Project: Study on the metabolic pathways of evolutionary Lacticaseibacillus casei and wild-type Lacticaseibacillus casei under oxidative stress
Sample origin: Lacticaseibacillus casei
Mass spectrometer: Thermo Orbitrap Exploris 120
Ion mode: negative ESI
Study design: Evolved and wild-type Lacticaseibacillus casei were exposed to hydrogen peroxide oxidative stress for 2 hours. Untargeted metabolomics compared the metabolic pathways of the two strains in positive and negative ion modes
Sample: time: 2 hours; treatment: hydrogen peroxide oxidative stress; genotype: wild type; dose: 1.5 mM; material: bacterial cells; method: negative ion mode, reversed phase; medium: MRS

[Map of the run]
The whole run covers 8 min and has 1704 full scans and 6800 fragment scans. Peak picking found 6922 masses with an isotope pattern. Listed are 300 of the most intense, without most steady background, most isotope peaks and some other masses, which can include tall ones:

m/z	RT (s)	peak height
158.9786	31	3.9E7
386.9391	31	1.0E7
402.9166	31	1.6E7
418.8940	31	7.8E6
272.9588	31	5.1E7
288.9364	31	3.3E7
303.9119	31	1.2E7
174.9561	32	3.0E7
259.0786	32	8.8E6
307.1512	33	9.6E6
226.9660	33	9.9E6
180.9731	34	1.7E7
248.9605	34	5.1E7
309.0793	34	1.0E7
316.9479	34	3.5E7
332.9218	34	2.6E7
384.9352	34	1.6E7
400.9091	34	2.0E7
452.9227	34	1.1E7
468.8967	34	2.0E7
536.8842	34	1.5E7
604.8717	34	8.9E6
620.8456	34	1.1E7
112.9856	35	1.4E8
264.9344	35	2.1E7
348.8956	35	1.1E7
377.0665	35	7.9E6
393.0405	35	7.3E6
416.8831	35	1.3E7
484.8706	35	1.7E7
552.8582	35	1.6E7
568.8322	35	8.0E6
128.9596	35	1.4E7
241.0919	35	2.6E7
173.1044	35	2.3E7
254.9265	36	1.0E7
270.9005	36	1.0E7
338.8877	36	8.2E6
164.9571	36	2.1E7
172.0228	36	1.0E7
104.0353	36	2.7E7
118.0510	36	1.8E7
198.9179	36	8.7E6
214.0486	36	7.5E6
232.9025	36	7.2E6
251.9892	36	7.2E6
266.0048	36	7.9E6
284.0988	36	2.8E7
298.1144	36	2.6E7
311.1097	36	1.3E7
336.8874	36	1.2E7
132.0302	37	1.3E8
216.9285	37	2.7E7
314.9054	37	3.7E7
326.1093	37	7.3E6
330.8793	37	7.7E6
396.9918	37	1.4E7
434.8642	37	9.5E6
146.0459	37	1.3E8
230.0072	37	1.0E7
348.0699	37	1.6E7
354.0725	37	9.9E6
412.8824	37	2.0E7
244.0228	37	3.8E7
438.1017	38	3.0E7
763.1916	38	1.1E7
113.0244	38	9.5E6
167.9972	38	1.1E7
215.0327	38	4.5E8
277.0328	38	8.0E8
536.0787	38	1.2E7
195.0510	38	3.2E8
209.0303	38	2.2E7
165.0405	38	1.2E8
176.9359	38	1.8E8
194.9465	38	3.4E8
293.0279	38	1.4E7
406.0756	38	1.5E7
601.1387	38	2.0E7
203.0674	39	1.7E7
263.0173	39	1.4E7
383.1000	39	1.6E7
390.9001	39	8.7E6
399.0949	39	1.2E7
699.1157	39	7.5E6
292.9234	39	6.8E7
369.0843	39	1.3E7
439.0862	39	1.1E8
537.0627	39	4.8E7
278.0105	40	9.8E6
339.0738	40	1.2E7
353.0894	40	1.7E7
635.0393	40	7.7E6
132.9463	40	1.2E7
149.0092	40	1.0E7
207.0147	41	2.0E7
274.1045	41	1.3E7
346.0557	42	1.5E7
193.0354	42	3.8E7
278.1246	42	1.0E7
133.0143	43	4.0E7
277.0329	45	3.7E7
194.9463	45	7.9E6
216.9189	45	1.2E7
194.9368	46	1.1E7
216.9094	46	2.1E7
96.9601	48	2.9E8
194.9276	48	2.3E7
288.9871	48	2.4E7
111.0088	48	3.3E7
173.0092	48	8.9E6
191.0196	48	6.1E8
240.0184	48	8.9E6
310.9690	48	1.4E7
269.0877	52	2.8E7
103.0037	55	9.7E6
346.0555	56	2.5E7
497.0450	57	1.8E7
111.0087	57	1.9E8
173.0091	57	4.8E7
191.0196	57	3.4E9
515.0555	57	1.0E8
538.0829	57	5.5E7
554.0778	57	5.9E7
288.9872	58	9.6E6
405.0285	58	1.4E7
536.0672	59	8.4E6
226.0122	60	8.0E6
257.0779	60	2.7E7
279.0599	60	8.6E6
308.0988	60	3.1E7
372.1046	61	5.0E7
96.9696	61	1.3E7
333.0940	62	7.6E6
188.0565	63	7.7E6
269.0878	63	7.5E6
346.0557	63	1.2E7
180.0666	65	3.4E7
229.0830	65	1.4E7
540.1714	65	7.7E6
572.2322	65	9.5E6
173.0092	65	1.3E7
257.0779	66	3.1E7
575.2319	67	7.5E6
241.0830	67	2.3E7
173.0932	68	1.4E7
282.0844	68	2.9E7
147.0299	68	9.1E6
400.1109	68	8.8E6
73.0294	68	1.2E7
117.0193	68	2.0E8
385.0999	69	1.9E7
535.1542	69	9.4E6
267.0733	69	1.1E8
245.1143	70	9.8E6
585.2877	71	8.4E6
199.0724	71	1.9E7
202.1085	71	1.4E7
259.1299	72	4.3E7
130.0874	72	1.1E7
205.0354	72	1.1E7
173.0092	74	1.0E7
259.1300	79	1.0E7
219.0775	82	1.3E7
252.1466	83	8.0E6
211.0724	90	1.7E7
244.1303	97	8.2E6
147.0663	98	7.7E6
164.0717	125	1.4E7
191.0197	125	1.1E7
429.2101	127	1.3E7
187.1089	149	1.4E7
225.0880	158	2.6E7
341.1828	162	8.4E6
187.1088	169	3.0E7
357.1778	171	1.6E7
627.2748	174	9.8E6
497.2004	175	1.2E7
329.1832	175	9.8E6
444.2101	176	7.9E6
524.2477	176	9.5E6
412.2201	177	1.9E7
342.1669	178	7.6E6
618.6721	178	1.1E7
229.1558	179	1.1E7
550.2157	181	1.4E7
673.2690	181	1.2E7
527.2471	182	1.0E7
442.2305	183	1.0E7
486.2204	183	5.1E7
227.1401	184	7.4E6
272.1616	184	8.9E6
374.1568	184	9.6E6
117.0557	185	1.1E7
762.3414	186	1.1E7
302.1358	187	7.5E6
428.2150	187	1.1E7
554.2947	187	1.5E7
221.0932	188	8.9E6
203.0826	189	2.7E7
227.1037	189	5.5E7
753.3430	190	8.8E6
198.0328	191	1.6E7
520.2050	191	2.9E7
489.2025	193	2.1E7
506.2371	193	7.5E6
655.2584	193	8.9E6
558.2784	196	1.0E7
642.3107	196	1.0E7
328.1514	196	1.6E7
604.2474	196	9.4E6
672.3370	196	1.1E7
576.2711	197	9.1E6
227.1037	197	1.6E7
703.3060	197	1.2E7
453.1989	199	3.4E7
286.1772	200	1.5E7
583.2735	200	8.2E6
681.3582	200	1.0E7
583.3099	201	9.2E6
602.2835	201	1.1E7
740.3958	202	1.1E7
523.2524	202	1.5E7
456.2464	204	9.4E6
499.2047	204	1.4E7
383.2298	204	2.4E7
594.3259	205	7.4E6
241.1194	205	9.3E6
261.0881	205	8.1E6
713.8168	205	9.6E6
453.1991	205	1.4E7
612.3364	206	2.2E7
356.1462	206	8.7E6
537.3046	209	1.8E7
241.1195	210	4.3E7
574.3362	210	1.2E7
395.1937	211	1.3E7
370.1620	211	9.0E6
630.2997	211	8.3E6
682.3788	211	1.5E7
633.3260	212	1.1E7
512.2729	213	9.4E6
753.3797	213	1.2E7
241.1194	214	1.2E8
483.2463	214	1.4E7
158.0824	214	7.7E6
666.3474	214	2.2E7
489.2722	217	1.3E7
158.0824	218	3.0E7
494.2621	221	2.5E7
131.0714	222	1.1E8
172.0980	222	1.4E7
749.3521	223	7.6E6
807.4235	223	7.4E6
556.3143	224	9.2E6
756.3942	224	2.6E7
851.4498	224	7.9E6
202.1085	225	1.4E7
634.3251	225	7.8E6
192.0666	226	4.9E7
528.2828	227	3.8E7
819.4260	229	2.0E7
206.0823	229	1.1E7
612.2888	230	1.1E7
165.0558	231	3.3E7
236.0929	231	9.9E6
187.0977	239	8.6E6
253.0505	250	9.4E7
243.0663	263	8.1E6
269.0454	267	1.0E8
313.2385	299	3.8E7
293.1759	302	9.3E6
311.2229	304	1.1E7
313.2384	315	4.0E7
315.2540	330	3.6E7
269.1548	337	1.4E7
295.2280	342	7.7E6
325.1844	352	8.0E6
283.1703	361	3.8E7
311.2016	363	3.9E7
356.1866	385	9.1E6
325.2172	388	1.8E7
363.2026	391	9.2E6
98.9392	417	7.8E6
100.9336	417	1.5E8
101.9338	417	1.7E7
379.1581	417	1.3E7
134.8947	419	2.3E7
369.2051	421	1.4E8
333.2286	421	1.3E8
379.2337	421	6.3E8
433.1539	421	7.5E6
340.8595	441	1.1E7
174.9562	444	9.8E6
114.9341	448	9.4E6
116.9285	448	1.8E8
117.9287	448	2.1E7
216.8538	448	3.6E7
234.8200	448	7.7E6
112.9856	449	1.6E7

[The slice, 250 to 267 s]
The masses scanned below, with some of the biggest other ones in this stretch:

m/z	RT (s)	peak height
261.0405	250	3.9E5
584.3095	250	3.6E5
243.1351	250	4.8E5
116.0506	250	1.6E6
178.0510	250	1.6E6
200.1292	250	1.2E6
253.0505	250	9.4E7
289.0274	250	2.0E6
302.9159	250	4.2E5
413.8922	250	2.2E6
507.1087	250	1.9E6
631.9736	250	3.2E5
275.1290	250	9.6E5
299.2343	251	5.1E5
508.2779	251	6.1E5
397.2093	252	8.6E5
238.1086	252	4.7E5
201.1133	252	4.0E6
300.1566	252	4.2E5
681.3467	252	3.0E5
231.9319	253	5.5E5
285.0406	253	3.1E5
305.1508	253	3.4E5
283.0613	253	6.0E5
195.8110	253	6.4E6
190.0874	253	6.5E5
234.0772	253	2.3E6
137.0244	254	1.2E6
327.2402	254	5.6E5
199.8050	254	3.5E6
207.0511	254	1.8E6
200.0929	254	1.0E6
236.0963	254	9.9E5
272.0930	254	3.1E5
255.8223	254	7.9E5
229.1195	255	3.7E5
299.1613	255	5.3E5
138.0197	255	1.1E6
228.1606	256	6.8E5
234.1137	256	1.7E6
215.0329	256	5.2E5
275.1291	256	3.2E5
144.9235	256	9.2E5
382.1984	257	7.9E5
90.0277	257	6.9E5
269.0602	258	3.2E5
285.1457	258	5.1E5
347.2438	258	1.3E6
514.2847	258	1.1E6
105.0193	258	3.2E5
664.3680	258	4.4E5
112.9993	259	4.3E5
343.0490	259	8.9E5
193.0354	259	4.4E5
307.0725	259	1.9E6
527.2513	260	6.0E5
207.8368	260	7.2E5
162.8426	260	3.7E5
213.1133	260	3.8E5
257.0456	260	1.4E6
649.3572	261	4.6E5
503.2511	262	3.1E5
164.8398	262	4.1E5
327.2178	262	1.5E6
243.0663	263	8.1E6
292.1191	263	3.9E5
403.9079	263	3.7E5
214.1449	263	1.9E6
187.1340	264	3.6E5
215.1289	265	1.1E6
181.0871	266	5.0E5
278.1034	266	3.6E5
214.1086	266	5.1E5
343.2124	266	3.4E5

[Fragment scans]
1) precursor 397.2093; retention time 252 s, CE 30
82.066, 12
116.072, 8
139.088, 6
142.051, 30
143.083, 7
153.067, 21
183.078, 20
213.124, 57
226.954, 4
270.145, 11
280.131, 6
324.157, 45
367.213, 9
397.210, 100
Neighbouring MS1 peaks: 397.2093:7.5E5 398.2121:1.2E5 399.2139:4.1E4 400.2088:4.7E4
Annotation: Composition C18H29N4O6-; not identified further.
Peaks:
397.210 C18H29N4O6- precursor
324.157 C15H22N3O5-
280.131 C13H18N3O4-
270.145 C12H20N3O4-
213.124 C10H17N2O3-
183.078 C8H11N2O3-
153.067 C7H9N2O2-
143.083 C6H11N2O2-
142.051 C6H8NO3-
139.088 C7H11N2O-
116.072 C5H10NO2-
82.066 C5H8N-

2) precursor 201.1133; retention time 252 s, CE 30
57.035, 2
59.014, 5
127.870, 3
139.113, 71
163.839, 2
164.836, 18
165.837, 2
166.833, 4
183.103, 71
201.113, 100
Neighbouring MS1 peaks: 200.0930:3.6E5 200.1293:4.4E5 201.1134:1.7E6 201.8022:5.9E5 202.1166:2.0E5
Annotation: [M-H]-, C10H18O4, O=C(O)CCCCCCCCC(=O)O, Sebacic acid [level 2].
Peaks:
201.113 C10H17O4- precursor
183.103 C10H15O3-
139.113 C9H15O-
57.035 C3H5O-

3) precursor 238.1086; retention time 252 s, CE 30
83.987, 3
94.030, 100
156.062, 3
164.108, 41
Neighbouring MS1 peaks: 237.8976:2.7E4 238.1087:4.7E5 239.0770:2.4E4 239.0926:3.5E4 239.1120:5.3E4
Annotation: C12H16NO4-; most likely C12H17NO4 as [M-H]-. No structure assigned.
Peaks:
164.108 C10H14NO-
94.030 C5H4NO-

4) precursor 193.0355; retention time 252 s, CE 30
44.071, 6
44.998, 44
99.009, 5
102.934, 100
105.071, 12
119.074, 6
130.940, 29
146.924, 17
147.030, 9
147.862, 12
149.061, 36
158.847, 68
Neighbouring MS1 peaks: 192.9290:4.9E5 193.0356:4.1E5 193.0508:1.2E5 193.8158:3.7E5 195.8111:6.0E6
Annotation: Best ion formula, uncertain: C6H9O7-. A better scan would help confirm this. Some main peaks are unassigned, so the spectrum may be mixed. The spectrum may be mixed.

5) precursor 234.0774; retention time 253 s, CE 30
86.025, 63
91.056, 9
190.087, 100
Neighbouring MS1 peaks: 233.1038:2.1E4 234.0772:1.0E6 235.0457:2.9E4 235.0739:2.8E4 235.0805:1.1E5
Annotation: C12H12NO4-; most likely C12H13NO4 as [M-H]-. No structure assigned. Likely class: Carboxylic acids and derivatives.
Candidates for C12H13NO4 [M-H]-, with the chance of each:
2-(2-oxopropanoylamino)-3-phenylpropanoic acid, CC(=O)C(=O)NC(Cc1ccccc1)C(=O)O (29%)
2-[[(2S)-oxirane-2-carbonyl]amino]-3-phenylpropanoic acid, O=C(O)C(Cc1ccccc1)NC(=O)C1CO1 (5%)
2-(2-carboxyethylideneamino)-3-phenylpropanoic acid, O=C(O)CC=NC(Cc1ccccc1)C(=O)O (4%)
other (62%)
Peaks:
190.087 C11H12NO2-
91.056 C7H7-
86.025 C3H4NO2-

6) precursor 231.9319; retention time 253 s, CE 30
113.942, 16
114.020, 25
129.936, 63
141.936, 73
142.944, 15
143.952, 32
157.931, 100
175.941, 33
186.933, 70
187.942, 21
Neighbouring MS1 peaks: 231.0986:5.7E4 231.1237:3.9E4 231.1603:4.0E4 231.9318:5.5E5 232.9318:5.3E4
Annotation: Reads as inorganic or metal-containing ion.

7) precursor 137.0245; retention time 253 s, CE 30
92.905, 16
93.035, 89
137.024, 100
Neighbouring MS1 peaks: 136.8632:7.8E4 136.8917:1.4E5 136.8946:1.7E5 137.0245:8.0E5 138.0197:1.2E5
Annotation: C7H5O3-; most likely C7H6O3 as [M-H]-. No structure assigned.
Candidates for C7H6O3 [M-H]-, with the chance of each:
Salicylic acid, O=C(O)c1ccccc1O (35%)
4-Hydroxybenzoic acid, O=C(O)c1ccc(O)cc1 (20%)
3-hydroxybenzoic acid, O=C(O)c1cccc(O)c1 (5%)
other (40%)
Peaks:
137.024 C7H5O3- precursor
93.035 C6H5O-

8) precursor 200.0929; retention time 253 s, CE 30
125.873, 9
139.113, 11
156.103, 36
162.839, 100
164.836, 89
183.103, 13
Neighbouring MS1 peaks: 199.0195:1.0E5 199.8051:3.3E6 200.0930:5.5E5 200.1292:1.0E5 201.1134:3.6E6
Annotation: Best ion formula, uncertain: C9H14NO4-. The spectrum may be mixed.

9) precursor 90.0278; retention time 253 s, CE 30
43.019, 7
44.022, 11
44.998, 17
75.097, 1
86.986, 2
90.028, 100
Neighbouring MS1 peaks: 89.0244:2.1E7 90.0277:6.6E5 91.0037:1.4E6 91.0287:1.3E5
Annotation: Composition C3H5O3-; not identified further. The selected precursor is its M+1 isotope peak.

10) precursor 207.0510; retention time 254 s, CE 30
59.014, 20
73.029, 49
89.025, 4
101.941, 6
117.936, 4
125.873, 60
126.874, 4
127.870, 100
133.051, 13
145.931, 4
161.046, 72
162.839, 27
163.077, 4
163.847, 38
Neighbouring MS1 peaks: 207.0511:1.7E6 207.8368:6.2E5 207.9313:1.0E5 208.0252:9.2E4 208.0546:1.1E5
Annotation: Composition C7H11O7-; not identified further. Some main peaks are unassigned, so the spectrum may be mixed.

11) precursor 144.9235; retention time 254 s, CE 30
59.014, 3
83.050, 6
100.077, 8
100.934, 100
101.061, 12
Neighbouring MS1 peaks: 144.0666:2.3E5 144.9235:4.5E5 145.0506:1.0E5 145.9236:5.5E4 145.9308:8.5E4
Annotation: Reads as inorganic or metal-containing ion.

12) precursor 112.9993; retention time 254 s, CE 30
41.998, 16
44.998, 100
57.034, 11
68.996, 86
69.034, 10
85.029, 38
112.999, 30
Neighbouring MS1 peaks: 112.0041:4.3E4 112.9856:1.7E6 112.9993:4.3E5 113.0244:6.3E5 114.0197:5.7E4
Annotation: C3HN2O3-; most likely C3H2N2O3 as [M-H]-. No structure assigned. The spectrum may be mixed.

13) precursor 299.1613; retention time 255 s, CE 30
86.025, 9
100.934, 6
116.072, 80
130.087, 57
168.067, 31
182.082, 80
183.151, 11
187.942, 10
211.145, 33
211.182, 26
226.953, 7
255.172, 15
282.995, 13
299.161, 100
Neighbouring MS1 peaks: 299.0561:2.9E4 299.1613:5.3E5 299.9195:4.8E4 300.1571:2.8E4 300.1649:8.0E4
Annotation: C14H23N2O5-; most likely C14H24N2O5 as [M-H]-. No structure assigned.
Peaks:
299.161 C14H23N2O5- precursor
211.182 C12H23N2O-
211.145 C11H19N2O2-
183.151 C10H19N2O-
182.082 C9H12NO3-
168.067 C8H10NO3-
130.087 C6H12NO2-
116.072 C5H10NO2-
86.025 C3H4NO2-

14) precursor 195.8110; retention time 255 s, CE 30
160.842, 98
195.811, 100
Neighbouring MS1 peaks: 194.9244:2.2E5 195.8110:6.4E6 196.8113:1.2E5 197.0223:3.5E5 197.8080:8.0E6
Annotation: Reads as inorganic or metal-containing ion.

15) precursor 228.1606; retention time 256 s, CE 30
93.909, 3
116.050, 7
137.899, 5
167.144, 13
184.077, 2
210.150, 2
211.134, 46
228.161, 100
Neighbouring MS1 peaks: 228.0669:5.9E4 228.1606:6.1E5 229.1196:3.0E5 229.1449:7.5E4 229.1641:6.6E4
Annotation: C12H22NO3-; most likely C12H23NO3 as [M-H]-. No structure assigned. Likely class: Fatty Acyls.
Candidates for C12H23NO3 [M-H]-, with the chance of each:
12-amino-12-oxododecanoic acid, NC(=O)CCCCCCCCCCC(=O)O (in silico) (12%)
other (88%)
Peaks:
228.161 C12H22NO3- precursor
211.134 C12H19O3-
210.150 C12H20NO2-
167.144 C11H19O-
116.050 C8H6N-

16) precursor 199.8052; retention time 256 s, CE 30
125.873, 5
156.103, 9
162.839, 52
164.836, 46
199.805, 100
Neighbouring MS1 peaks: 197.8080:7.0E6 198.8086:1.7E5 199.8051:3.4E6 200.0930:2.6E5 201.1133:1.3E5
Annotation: Reads as inorganic or metal-containing ion. A better scan would help confirm this.

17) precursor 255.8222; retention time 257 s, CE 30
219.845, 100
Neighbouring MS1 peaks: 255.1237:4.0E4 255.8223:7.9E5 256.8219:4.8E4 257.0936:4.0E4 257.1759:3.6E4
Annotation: Reads as inorganic or metal-containing ion. A better scan would help confirm this.

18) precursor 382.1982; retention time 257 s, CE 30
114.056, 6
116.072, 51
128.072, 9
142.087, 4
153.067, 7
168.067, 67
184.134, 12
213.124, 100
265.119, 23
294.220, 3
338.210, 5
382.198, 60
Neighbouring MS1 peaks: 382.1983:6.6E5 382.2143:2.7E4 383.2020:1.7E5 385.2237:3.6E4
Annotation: Composition C18H28N3O6-; not identified further.
Peaks:
382.198 C18H28N3O6- precursor
338.210 C17H28N3O4-
265.119 C13H17N2O4-
213.124 C10H17N2O3-
184.134 C10H18NO2-
168.067 C8H10NO3-
153.067 C7H9N2O2-
128.072 C6H10NO2-
116.072 C5H10NO2-
114.056 C5H8NO2-

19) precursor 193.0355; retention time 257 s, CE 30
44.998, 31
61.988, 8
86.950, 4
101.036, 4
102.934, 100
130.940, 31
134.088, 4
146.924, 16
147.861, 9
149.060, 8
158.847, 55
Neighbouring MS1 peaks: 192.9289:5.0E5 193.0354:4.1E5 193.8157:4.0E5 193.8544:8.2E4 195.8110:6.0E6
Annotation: Best ion formula, uncertain: C6H9O7-. A better scan would help confirm this. Some main peaks are unassigned, so the spectrum may be mixed. The spectrum may be mixed.

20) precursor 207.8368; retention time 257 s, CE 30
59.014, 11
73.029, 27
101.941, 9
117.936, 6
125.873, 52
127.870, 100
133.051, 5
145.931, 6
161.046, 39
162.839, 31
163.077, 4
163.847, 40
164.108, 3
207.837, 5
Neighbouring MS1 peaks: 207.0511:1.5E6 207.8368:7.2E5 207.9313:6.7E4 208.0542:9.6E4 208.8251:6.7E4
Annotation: Reads as inorganic or metal-containing ion. The spectrum may be mixed.

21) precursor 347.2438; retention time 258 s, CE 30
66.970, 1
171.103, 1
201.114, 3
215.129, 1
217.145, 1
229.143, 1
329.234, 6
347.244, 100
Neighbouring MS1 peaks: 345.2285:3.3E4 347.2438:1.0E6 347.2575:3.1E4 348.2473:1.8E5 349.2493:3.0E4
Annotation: C18H35O6-; most likely C18H36O6 as [M-H]-. No structure assigned. Likely class: Fatty Acyls.
Candidates for C18H36O6 [M-H]-, with the chance of each:
9,10,12,13-Tetrahydroxyoctadecanoic acid, CCCCCC(O)C(O)CC(O)C(O)CCCCCCCC(=O)O (17%)
9,10,11,12-tetrahydroxyoctadecanoic acid, CCCCCCC(O)C(O)C(O)C(O)CCCCCCCC(=O)O (6%)
other (77%)
Peaks:
347.244 C18H35O6- precursor
329.234 C18H33O5-
217.145 C11H21O4-
215.129 C11H19O4-
201.114 C10H17O4-
171.103 C9H15O3-

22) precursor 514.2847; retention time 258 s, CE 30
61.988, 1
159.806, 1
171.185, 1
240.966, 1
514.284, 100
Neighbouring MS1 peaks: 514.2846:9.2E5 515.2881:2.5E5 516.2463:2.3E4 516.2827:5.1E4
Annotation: Best ion formula, uncertain: C26H44NO7S-.

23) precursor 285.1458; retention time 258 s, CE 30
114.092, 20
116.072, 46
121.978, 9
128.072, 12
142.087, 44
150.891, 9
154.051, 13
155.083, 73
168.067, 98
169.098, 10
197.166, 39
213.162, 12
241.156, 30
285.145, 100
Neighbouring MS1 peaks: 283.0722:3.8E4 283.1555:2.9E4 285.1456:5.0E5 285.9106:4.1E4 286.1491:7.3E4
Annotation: C13H21N2O5-; most likely C13H22N2O5 as [M-H]-. No structure assigned. Likely class: Carboxylic acids and derivatives.
Candidates for C13H22N2O5 [M-H]-, with the chance of each:
CCC(C)C(=O)C(=O)NCC(=O)NC(C(=O)O)C(C)C (in silico) (8%)
CC(C)CC(=O)C(=O)NCC(=O)NC(C(=O)O)C(C)C (in silico) (6%)
other (86%)
Peaks:
285.145 C13H21N2O5- precursor
241.156 C12H21N2O3-
213.162 C11H21N2O2-
197.166 C11H21N2O-
169.098 C8H13N2O2-
168.067 C8H10NO3-
155.083 C7H11N2O2-
154.051 C7H8NO3-
142.087 C7H12NO2-
128.072 C6H10NO2-
116.072 C5H10NO2-
114.092 C6H12NO-

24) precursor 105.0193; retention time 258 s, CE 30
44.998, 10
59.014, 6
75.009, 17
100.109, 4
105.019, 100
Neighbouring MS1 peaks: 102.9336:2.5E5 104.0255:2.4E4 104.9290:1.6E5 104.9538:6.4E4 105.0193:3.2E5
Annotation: Composition C3H5O4-; not identified further. Likely class: Organooxygen compounds.
Peaks:
105.019 C3H5O4- precursor
75.009 C2H3O3-
59.014 C2H3O2-
44.998 CHO2-

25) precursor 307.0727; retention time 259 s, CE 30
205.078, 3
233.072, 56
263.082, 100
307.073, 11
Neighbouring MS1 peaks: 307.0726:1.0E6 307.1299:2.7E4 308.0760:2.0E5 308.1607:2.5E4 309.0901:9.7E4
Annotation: Composition C17H11N2O4-; not identified further. Likely class: Harmala alkaloids.
Peaks:
307.073 C17H11N2O4- precursor
263.082 C16H11N2O2-
233.072 C15H9N2O-

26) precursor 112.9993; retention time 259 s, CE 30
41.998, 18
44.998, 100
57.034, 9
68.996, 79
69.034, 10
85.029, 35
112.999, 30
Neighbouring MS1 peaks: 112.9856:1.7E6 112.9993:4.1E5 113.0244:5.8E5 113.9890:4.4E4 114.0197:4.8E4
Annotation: C3HN2O3-; most likely C3H2N2O3 as [M-H]-. No structure assigned.
Candidates for C3H2N2O3 [M-H]-, with the chance of each:
Parabanic acid, O=C1NC(=O)C(=O)N1 (35%)
pyrazolidine-3,4,5-trione, O=C1NNC(=O)C1=O (8%)
other (57%)
Peaks:
112.999 C3HN2O3- precursor
44.998 CHO2-
41.998 CNO-

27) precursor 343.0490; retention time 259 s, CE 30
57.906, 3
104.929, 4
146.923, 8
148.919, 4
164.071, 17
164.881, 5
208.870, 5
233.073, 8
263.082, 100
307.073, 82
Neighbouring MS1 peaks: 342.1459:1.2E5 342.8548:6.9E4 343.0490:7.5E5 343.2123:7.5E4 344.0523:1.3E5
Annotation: C17H12ClN2O4-; most likely C17H12N2O4 as [M+Cl]-. No structure assigned. Likely class: Harmala alkaloids.
Candidates for C17H12N2O4 [M+Cl]-, with the chance of each:
Flazin, O=C(O)c1cc2c([nH]c3ccccc32)c(-c2ccc(CO)o2)n1 (46%)
other (54%)
Peaks:
307.073 C17H11N2O4-
263.082 C16H11N2O2-
233.073 C15H9N2O-

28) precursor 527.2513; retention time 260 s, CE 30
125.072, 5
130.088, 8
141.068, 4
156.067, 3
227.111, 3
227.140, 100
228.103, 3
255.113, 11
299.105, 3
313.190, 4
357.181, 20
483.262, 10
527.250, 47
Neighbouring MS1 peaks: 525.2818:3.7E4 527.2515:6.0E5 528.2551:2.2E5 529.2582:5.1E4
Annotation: C27H35N4O7-; most likely C27H36N4O7 as [M-H]-. No structure assigned.
Peaks:
527.250 C27H35N4O7- precursor
483.262 C26H35N4O5-
357.181 C20H25N2O4-
255.113 C15H15N2O2-
227.140 C11H19N2O3-
130.088 C6H12NO2-
125.072 C6H9N2O-

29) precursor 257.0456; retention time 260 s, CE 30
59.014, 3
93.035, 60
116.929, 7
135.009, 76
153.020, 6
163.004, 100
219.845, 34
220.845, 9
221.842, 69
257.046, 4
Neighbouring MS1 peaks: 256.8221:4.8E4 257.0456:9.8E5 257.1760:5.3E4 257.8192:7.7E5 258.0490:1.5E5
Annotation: C14H9O5-; most likely C14H10O5 as [M-H]-. No structure assigned.
Peaks:
257.046 C14H9O5- precursor
153.020 C7H5O4-
93.035 C6H5O-

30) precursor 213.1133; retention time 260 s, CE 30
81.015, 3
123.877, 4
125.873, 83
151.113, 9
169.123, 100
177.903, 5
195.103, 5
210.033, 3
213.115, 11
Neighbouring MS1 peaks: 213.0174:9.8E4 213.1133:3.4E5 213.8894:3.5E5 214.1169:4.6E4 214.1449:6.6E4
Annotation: C11H17O4-; most likely C11H18O4 as [M-H]-. No structure assigned.
Peaks:
213.115 C11H17O4- precursor
195.103 C11H15O3-
169.123 C10H17O2-
151.113 C10H15O-

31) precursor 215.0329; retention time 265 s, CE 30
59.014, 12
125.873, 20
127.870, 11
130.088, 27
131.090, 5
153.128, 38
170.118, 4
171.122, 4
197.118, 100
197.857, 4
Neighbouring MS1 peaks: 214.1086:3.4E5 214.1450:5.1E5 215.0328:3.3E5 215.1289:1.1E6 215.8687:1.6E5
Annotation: Best ion formula, uncertain: C6H12ClO6-. This ion alone may not settle the call. Some main peaks are unassigned, so the spectrum may be mixed. The spectrum may be mixed.

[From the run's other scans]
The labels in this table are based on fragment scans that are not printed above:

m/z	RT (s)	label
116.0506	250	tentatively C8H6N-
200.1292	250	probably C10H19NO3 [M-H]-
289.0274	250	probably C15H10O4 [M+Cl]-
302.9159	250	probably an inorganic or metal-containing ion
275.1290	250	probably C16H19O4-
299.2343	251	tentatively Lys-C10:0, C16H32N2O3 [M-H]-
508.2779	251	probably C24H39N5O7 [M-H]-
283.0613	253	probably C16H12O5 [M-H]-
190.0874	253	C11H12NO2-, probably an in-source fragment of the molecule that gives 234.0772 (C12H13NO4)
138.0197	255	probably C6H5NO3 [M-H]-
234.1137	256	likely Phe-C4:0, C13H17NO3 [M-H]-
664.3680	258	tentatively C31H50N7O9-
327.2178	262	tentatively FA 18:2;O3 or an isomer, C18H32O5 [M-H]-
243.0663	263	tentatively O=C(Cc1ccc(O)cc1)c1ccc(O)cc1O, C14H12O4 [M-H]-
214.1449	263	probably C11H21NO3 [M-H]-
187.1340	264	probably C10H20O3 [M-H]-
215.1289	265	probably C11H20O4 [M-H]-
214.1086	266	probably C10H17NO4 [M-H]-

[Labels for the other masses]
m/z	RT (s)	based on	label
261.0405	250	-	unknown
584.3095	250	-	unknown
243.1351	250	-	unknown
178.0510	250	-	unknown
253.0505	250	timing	probably [M-H]- of the molecule that gives 289.0274 (C15H10O4)
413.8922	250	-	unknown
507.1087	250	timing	probably [2M-H]- of the molecule that gives 289.0274 (C15H10O4)
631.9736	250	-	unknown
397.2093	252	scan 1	C18H29N4O6-
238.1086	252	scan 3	probably C12H17NO4 [M-H]-
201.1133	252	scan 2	putatively Sebacic acid, C10H18O4 [M-H]-
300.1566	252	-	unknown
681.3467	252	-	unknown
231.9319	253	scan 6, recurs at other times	probably an inorganic or metal-containing ion (perhaps background, or a peak's tail)
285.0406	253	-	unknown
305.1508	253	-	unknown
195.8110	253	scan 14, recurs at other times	probably an inorganic or metal-containing ion (perhaps background, or a peak's tail)
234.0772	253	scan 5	probably C12H13NO4 [M-H]-
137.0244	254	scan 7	probably C7H6O3 [M-H]-
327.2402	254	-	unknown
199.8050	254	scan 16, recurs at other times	probably an inorganic or metal-containing ion (perhaps background, or a peak's tail)
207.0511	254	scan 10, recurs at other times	probably C7H11O7- (the spectrum may be mixed) (perhaps background, or a peak's tail)
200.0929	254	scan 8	tentatively C9H14NO4- (the spectrum may be mixed)
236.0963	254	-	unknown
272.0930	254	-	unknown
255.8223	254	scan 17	probably an inorganic or metal-containing ion
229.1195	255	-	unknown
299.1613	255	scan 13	probably C14H24N2O5 [M-H]-
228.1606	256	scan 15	probably C12H23NO3 [M-H]-
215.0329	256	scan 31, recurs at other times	tentatively C6H12ClO6- (the spectrum may be mixed) (perhaps background, or a peak's tail)
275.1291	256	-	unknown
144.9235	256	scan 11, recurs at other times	probably an inorganic or metal-containing ion (perhaps background, or a peak's tail)
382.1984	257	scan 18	C18H28N3O6-
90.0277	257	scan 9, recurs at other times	perhaps an isotope peak of C3H5O3- (perhaps background, or a peak's tail)
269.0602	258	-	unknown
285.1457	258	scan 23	probably C13H22N2O5 [M-H]-
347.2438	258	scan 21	probably C18H36O6 [M-H]-
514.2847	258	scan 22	tentatively C26H44NO7S-
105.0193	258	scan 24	C3H5O4-
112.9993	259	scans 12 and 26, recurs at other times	probably C3H2N2O3 [M-H]- (the spectrum may be mixed) (perhaps background, or a peak's tail)
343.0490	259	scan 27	probably C17H12N2O4 [M+Cl]-
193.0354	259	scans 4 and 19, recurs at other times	tentatively C6H9O7- (the spectrum may be mixed) (perhaps background, or a peak's tail)
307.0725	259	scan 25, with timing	probably [M-H]- of the molecule that gives 343.0490 (C17H12N2O4)
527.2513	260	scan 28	probably C27H36N4O7 [M-H]-
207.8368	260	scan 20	probably an inorganic or metal-containing ion
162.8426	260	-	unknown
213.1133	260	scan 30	probably C11H18O4 [M-H]-
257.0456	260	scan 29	probably C14H10O5 [M-H]-
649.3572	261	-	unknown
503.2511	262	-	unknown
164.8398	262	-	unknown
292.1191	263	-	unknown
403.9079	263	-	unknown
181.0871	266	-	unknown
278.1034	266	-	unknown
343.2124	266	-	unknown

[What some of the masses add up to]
- At 250 s, 3 masses probably come from one molecule, C15H10O4: 289.0274 [M+Cl]-, 253.0505 [M-H]- and 507.1087 [2M-H]-.
- At 253 s, 2 masses probably come from one molecule, C12H13NO4: 234.0772 [M-H]- and 190.0874 fragment.
- At 259 s, 2 masses probably come from one molecule, C17H12N2O4: 343.0490 [M+Cl]- and 307.0725 [M-H]-.